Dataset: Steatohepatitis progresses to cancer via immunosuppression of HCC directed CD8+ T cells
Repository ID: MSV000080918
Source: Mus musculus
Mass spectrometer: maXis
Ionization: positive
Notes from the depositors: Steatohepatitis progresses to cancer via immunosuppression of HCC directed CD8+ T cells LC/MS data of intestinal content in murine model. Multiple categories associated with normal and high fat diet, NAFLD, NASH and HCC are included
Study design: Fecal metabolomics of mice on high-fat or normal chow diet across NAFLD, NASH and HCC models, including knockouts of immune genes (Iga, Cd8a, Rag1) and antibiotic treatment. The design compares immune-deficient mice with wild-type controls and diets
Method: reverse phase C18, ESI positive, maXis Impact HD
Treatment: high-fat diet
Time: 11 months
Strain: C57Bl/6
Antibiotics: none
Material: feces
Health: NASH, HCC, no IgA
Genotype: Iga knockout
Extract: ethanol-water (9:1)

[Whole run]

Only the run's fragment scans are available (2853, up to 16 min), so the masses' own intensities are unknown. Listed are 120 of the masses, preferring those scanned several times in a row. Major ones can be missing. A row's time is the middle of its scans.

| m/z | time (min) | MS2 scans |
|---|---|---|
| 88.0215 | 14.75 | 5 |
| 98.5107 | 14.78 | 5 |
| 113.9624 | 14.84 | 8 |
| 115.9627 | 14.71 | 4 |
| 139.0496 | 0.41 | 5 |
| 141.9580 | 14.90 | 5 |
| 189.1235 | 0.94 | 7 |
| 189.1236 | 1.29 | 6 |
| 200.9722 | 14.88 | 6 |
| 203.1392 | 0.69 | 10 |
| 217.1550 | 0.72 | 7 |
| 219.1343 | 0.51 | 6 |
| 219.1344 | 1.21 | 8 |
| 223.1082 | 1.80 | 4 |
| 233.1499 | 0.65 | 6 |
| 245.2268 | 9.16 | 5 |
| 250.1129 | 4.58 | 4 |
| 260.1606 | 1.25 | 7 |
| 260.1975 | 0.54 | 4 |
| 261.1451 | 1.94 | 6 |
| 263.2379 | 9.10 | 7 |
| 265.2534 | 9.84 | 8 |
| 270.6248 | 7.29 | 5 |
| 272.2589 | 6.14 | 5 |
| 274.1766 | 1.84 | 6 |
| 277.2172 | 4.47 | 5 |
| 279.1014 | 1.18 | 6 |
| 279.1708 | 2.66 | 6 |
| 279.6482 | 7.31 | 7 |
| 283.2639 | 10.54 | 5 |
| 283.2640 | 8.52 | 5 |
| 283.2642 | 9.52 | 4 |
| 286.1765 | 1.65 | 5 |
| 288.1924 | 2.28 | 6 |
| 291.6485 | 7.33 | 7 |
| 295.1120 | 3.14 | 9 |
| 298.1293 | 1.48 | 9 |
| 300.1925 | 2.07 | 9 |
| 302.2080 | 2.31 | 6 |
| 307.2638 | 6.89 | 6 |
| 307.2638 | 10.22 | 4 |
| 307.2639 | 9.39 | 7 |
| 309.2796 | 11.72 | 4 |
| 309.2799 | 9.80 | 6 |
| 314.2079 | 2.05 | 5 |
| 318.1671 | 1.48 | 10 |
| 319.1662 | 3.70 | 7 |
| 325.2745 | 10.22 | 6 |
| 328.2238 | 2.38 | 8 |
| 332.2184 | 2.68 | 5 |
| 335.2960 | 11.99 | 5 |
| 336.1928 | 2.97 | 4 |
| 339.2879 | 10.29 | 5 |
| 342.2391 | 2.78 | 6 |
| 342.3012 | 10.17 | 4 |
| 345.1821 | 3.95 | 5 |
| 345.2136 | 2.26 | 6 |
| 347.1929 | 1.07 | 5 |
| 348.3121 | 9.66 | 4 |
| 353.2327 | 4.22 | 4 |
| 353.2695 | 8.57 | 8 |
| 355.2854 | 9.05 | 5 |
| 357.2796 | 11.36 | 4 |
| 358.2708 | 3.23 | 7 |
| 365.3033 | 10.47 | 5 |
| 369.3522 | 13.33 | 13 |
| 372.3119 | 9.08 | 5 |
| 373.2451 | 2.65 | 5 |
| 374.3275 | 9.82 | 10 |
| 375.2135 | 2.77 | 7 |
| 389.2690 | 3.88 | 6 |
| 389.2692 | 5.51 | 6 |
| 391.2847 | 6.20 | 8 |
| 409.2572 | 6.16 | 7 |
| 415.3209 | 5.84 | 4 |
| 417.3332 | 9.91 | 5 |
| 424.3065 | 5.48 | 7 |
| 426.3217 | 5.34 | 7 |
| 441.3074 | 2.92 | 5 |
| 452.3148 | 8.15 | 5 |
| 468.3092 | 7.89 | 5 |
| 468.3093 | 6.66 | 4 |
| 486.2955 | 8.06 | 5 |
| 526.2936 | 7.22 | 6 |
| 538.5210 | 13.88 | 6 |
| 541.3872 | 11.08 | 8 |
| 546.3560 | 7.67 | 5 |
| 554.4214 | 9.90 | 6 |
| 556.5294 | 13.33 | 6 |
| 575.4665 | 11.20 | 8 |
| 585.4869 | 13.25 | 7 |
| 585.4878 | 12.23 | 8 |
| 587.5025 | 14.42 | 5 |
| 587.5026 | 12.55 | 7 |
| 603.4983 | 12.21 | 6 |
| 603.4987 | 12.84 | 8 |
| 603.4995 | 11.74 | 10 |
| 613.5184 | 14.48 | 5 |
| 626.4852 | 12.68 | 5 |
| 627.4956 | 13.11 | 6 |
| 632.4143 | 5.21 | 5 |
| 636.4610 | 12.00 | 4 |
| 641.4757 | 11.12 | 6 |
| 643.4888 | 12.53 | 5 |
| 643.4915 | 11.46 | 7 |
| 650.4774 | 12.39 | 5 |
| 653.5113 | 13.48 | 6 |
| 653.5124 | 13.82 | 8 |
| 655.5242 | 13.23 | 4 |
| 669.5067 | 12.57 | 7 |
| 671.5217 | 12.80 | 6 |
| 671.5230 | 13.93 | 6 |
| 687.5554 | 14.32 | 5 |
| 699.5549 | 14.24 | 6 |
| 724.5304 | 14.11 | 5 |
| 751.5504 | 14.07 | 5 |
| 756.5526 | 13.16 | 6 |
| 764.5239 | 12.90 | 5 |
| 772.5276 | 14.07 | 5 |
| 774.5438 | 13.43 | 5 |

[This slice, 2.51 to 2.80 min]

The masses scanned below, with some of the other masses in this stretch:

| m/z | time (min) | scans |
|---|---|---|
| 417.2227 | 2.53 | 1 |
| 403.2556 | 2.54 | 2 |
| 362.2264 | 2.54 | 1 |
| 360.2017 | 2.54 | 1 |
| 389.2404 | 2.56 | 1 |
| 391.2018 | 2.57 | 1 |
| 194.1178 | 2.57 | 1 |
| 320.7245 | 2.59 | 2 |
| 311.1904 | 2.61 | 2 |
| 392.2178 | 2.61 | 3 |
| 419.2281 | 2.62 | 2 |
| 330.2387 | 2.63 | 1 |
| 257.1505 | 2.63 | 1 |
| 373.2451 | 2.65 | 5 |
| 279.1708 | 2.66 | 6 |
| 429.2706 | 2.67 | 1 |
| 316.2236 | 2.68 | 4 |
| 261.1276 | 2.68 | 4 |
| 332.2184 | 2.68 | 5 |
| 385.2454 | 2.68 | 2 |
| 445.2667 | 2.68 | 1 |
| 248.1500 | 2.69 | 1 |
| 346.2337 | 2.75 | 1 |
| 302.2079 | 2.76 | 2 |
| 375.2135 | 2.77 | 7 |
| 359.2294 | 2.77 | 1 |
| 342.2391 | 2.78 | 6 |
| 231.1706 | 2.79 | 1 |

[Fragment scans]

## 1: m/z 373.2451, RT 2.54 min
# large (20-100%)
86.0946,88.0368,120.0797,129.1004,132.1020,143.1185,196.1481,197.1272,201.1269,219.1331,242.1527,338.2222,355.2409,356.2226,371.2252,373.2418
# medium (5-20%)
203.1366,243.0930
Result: Best ion formula, uncertain: C17H33N4O5+. This scan alone may not settle the call.

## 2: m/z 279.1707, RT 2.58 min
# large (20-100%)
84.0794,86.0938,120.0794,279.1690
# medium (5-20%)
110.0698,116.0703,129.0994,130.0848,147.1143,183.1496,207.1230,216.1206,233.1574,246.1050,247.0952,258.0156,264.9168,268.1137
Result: Likely formula C15H22N2O3 ([M+H]+, ion C15H23N2O3+).

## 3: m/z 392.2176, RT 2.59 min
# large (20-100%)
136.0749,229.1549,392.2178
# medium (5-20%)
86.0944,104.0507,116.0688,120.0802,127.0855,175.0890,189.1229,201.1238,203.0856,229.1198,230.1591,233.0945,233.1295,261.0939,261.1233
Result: Best ion formula, uncertain: C20H30N3O5+.

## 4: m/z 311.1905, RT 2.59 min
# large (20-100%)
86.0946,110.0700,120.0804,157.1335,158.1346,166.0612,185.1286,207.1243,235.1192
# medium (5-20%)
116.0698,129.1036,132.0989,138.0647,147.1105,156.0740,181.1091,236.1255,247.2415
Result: Low-mass fragments fit 157.1335 C8H17N2O+, 120.0804 C8H10N+, 116.0698 C5H10NO2+, 110.0700 C5H8N3+. Commonly read as 120.0804 (phenylalanine immonium), 110.0700 (histidine immonium), though other structures fit.

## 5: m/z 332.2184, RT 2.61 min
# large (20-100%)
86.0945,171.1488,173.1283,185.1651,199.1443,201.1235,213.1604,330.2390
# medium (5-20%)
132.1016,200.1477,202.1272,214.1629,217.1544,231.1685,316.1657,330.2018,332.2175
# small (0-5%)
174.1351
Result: Likely formula C15H29N3O5 ([M+H]+, ion C15H30N3O5+). This scan alone may not settle the call. Estimated probability 0.91.
Peak assignments: m/z 132.1016 C6H14NO2+; m/z 171.1488 C9H19N2O+; m/z 173.1283 C8H17N2O2+; m/z 201.1235 C9H17N2O3+; m/z 217.1544 C10H21N2O3+; m/z 231.1685 C11H23N2O3+; m/z 332.2175 C15H30N3O5+ precursor

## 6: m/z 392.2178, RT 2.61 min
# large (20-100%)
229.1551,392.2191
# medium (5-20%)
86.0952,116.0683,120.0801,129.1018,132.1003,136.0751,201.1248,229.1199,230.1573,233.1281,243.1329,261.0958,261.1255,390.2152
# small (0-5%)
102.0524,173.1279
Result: Low-mass fragments fit 136.0751 C8H10NO+, 129.1018 C6H13N2O+, 120.0801 C8H10N+. Commonly read as 136.0751 (tyrosine immonium), 120.0801 (phenylalanine immonium), though other structures fit.

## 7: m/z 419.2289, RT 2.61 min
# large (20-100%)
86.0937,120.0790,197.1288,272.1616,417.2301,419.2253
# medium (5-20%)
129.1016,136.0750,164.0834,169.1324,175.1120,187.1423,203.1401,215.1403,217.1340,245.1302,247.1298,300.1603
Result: Likely formula C21H30N4O5 ([M+H]+, ion C21H31N4O5+). Estimated probability 0.80.
Peak assignments: m/z 129.1016 C6H13N2O+; m/z 136.0750 C8H10NO+; m/z 164.0834 C10H12O2+•; m/z 169.1324 C9H17N2O+; m/z 187.1423 C9H19N2O2+; m/z 203.1401 C12H17N3+•; m/z 215.1403 C13H17N3+•; m/z 245.1302 C19H17+; m/z 247.1298 C13H17N3O2+•; m/z 419.2253 C21H31N4O5+ precursor
Possible structures for C21H30N4O5 [M+H]+ (probability): CC(C)C(NC(=O)C1CCCN1C(=O)C(N)Cc1ccccc1)C(=O)NCC(=O)O (in silico) (0.13); something else (0.87)

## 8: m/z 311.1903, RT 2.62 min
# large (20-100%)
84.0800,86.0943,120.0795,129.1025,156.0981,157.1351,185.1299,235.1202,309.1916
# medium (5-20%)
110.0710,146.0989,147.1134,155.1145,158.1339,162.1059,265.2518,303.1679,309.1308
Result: Low-mass fragments fit 129.1025 C6H13N2O+, 120.0795 C8H10N+, 84.0800 C5H10N+. Commonly read as 120.0795 (phenylalanine immonium), 84.0800 (lysine or pipecolate immonium), though other structures fit.

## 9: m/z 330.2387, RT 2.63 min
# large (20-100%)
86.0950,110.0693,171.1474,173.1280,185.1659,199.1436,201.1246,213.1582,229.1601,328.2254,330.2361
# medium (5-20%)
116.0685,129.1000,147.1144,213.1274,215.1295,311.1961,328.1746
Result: The ion is C16H32N3O4+. This scan alone may not settle the call.

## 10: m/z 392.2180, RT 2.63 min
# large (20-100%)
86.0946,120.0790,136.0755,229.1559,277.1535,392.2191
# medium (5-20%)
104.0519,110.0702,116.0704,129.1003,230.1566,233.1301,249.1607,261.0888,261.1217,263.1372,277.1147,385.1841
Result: Low-mass fragments fit 136.0755 C8H10NO+, 116.0704 C5H10NO2+, 110.0702 C5H8N3+. Commonly read as 136.0755 (tyrosine immonium), 110.0702 (histidine immonium), though other structures fit.

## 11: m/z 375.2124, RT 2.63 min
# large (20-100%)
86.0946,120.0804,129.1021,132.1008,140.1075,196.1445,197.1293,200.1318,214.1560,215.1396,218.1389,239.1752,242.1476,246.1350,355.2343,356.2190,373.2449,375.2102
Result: Best ion formula, uncertain: C17H31N2O7+.

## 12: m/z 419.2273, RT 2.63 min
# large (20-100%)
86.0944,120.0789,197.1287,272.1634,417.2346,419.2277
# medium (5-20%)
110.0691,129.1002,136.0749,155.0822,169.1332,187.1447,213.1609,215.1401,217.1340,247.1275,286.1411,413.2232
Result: Best ion formula, uncertain: C21H31N4O5+. This scan alone may not settle the call.

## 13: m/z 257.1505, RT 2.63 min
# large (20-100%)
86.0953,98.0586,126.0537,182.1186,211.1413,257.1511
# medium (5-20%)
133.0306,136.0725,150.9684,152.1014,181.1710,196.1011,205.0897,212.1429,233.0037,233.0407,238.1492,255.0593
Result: Likely formula C12H20N2O4 ([M+H]+, ion C12H21N2O4+).

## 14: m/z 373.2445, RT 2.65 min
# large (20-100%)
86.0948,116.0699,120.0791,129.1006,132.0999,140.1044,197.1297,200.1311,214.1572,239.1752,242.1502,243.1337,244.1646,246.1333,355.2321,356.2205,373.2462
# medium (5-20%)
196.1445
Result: Precursor loses H2O to 355.2321. Low-mass fragments fit 116.0699 C5H10NO2+.

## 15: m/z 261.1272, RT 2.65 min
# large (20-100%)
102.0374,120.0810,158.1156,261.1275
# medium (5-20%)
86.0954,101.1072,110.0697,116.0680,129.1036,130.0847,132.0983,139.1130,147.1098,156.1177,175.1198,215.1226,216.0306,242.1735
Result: Low-mass fragments fit 101.1072 C5H13N2+, 86.0954 C5H12N+. Commonly read as 86.0954 (leucine or isoleucine immonium), though other structures fit.

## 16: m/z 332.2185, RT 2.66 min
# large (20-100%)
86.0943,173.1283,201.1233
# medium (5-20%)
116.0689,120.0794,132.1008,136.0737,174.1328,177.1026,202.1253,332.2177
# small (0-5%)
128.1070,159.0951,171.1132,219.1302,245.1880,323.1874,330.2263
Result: Likely formula C15H29N3O5 ([M+H]+, ion C15H30N3O5+). This scan alone may not settle the call. Estimated probability 0.91.
Peak assignments: m/z 120.0794 C8H10N+; m/z 128.1070 C7H14NO+; m/z 132.1008 C6H14NO2+; m/z 173.1283 C8H17N2O2+; m/z 201.1233 C9H17N2O3+; m/z 332.2177 C15H30N3O5+ precursor

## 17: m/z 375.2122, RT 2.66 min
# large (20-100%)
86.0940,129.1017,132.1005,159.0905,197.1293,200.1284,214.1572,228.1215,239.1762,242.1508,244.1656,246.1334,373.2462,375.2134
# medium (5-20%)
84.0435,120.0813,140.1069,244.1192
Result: Low-mass fragments fit 159.0905 C10H11N2+, 140.1069 C8H14NO+, 129.1017 C6H13N2O+, 84.0435 C4H6NO+. Commonly read as 159.0905 (tryptophan immonium), 84.0435 (glutamate or glutamine fragment), though other structures fit.

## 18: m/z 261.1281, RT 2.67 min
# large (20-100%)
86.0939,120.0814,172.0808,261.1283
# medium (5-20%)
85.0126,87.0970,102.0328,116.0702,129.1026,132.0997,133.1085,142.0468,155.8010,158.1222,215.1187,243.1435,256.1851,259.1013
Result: Low-mass fragments fit 116.0702 C5H10NO2+.

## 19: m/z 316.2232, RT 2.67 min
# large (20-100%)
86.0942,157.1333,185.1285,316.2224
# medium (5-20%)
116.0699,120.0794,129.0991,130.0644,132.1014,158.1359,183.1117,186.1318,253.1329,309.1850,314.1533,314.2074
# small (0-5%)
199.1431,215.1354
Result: Likely formula C15H29N3O4 ([M+H]+, ion C15H30N3O4+). Estimated probability 0.95.
Peak assignments: m/z 116.0699 C5H10NO2+; m/z 120.0794 C8H10N+; m/z 130.0644 C9H8N+; m/z 132.1014 C6H14NO2+; m/z 157.1333 C8H17N2O+; m/z 183.1117 C9H15N2O2+; m/z 185.1285 C9H17N2O2+; m/z 199.1431 C10H19N2O2+; m/z 316.2224 C15H30N3O4+ precursor
Possible structures for C15H29N3O4 [M+H]+ (probability): Ala-Ile-Ile, CCC(C)C(NC(=O)C(NC(=O)C(C)N)C(C)CC)C(=O)O (0.08); Ala-Ile-Leu, CCC(C)C(NC(=O)C(C)N)C(=O)NC(CC(C)C)C(=O)O (0.06); Ala-Leu-Ile, CCC(C)C(NC(=O)C(CC(C)C)NC(=O)C(C)N)C(=O)O (0.05); Ala-Leu-Leu, CC(C)CC(NC(=O)C(CC(C)C)NC(=O)C(C)N)C(=O)O (0.03); something else (0.78)

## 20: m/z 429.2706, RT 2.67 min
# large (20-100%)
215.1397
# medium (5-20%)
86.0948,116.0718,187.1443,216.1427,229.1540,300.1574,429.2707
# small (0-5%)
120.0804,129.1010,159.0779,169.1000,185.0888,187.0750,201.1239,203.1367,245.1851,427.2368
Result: Best ion formula, uncertain: C20H37N4O6+. This scan alone may not settle the call. Estimated probability 0.81.
Peak assignments: m/z 215.1397 C13H17N3+•; m/z 229.1540 C11H21N2O3+; m/z 245.1851 C12H25N2O3+; m/z 300.1574 C18H22NO3+; m/z 429.2707 C20H37N4O6+ precursor

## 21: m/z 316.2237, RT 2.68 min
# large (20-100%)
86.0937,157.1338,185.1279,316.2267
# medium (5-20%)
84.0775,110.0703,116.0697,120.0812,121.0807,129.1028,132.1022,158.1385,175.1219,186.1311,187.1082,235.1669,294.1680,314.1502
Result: Likely formula C15H29N3O4 ([M+H]+, ion C15H30N3O4+). This scan alone may not settle the call. Estimated probability 0.93.
Peak assignments: m/z 110.0703 C5H8N3+; m/z 116.0697 C5H10NO2+; m/z 120.0812 C8H10N+; m/z 132.1022 C6H14NO2+; m/z 157.1338 C8H17N2O+; m/z 185.1279 C9H17N2O2+

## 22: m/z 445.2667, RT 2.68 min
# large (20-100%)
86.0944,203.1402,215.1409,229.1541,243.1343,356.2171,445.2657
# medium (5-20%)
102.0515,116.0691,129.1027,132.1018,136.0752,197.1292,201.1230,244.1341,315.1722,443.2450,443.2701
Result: Likely formula C20H36N4O7 ([M+H]+, ion C20H37N4O7+). Estimated probability 0.96.
Peak assignments: m/z 132.1018 C6H14NO2+; m/z 136.0752 C8H10NO+; m/z 201.1230 C9H17N2O3+; m/z 203.1402 C12H17N3+•; m/z 215.1409 C13H17N3+•; m/z 229.1541 C11H21N2O3+; m/z 243.1343 C14H17N3O+•; m/z 356.2171 C17H30N3O5+ loss of C3H7NO2; m/z 445.2657 C20H37N4O7+ precursor

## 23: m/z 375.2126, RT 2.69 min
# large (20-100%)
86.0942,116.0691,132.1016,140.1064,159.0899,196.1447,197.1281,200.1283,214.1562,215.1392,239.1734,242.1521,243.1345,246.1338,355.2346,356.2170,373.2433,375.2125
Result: Best ion formula, uncertain: C17H31N2O7+.

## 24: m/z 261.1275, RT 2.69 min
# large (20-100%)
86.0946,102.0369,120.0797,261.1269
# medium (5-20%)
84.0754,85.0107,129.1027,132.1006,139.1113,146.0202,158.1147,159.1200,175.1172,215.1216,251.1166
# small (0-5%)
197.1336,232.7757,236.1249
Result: Best ion formula, uncertain: C11H21N2O3S+. Estimated probability 0.65. Likely class: Carboxylic acids and derivatives.
Peak assignments: m/z 85.0107 C4H5S+; m/z 102.0369 C4H8NS+; m/z 120.0797 C8H10N+; m/z 132.1006 C6H14NO2+; m/z 139.1113 C9H15O+; m/z 159.1200 C9H19S+; m/z 261.1269 C11H21N2O3S+ precursor

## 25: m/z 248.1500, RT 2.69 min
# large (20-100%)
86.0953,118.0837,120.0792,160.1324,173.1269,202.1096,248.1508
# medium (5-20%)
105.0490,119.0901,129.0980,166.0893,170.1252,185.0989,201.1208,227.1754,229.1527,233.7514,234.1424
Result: Precursor loses C6H10O5 to 86.0953. Low-mass fragments fit 160.1324 C8H18NO2+, 86.0953 C5H12N+. Commonly read as 86.0953 (leucine or isoleucine immonium), though other structures fit.

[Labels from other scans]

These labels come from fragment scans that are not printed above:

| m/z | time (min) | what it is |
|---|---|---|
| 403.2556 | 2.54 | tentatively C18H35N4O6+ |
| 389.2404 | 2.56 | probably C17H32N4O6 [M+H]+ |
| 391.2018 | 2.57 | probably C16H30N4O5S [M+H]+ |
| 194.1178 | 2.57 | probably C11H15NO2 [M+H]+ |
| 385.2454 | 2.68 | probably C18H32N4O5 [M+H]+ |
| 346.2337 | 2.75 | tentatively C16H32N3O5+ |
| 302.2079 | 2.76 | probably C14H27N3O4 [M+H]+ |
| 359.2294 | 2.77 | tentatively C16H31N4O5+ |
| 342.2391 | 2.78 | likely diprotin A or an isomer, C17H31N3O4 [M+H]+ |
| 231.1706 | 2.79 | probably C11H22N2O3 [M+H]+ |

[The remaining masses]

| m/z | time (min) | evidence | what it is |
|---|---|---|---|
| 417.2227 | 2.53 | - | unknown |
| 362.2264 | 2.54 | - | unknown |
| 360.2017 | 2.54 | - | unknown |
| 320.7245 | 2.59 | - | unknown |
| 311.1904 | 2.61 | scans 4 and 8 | unknown |
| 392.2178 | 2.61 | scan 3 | tentatively C20H30N3O5+ |
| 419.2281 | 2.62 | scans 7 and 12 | probably C21H30N4O5 [M+H]+ |
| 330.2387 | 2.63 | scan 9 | probably C16H32N3O4+ |
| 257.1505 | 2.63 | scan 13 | probably C12H20N2O4 [M+H]+ |
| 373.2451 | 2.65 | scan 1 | tentatively C17H33N4O5+ |
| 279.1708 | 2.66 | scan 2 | probably C15H22N2O3 [M+H]+ |
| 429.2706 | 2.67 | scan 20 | tentatively C20H37N4O6+ |
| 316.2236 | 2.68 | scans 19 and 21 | probably C15H29N3O4 [M+H]+ |
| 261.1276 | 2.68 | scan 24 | tentatively C11H21N2O3S+ |
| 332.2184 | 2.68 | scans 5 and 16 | probably C15H29N3O5 [M+H]+ |
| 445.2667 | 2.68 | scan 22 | probably C20H36N4O7 [M+H]+ |
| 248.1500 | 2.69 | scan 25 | unknown |
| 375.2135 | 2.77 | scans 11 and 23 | tentatively C17H31N2O7+ |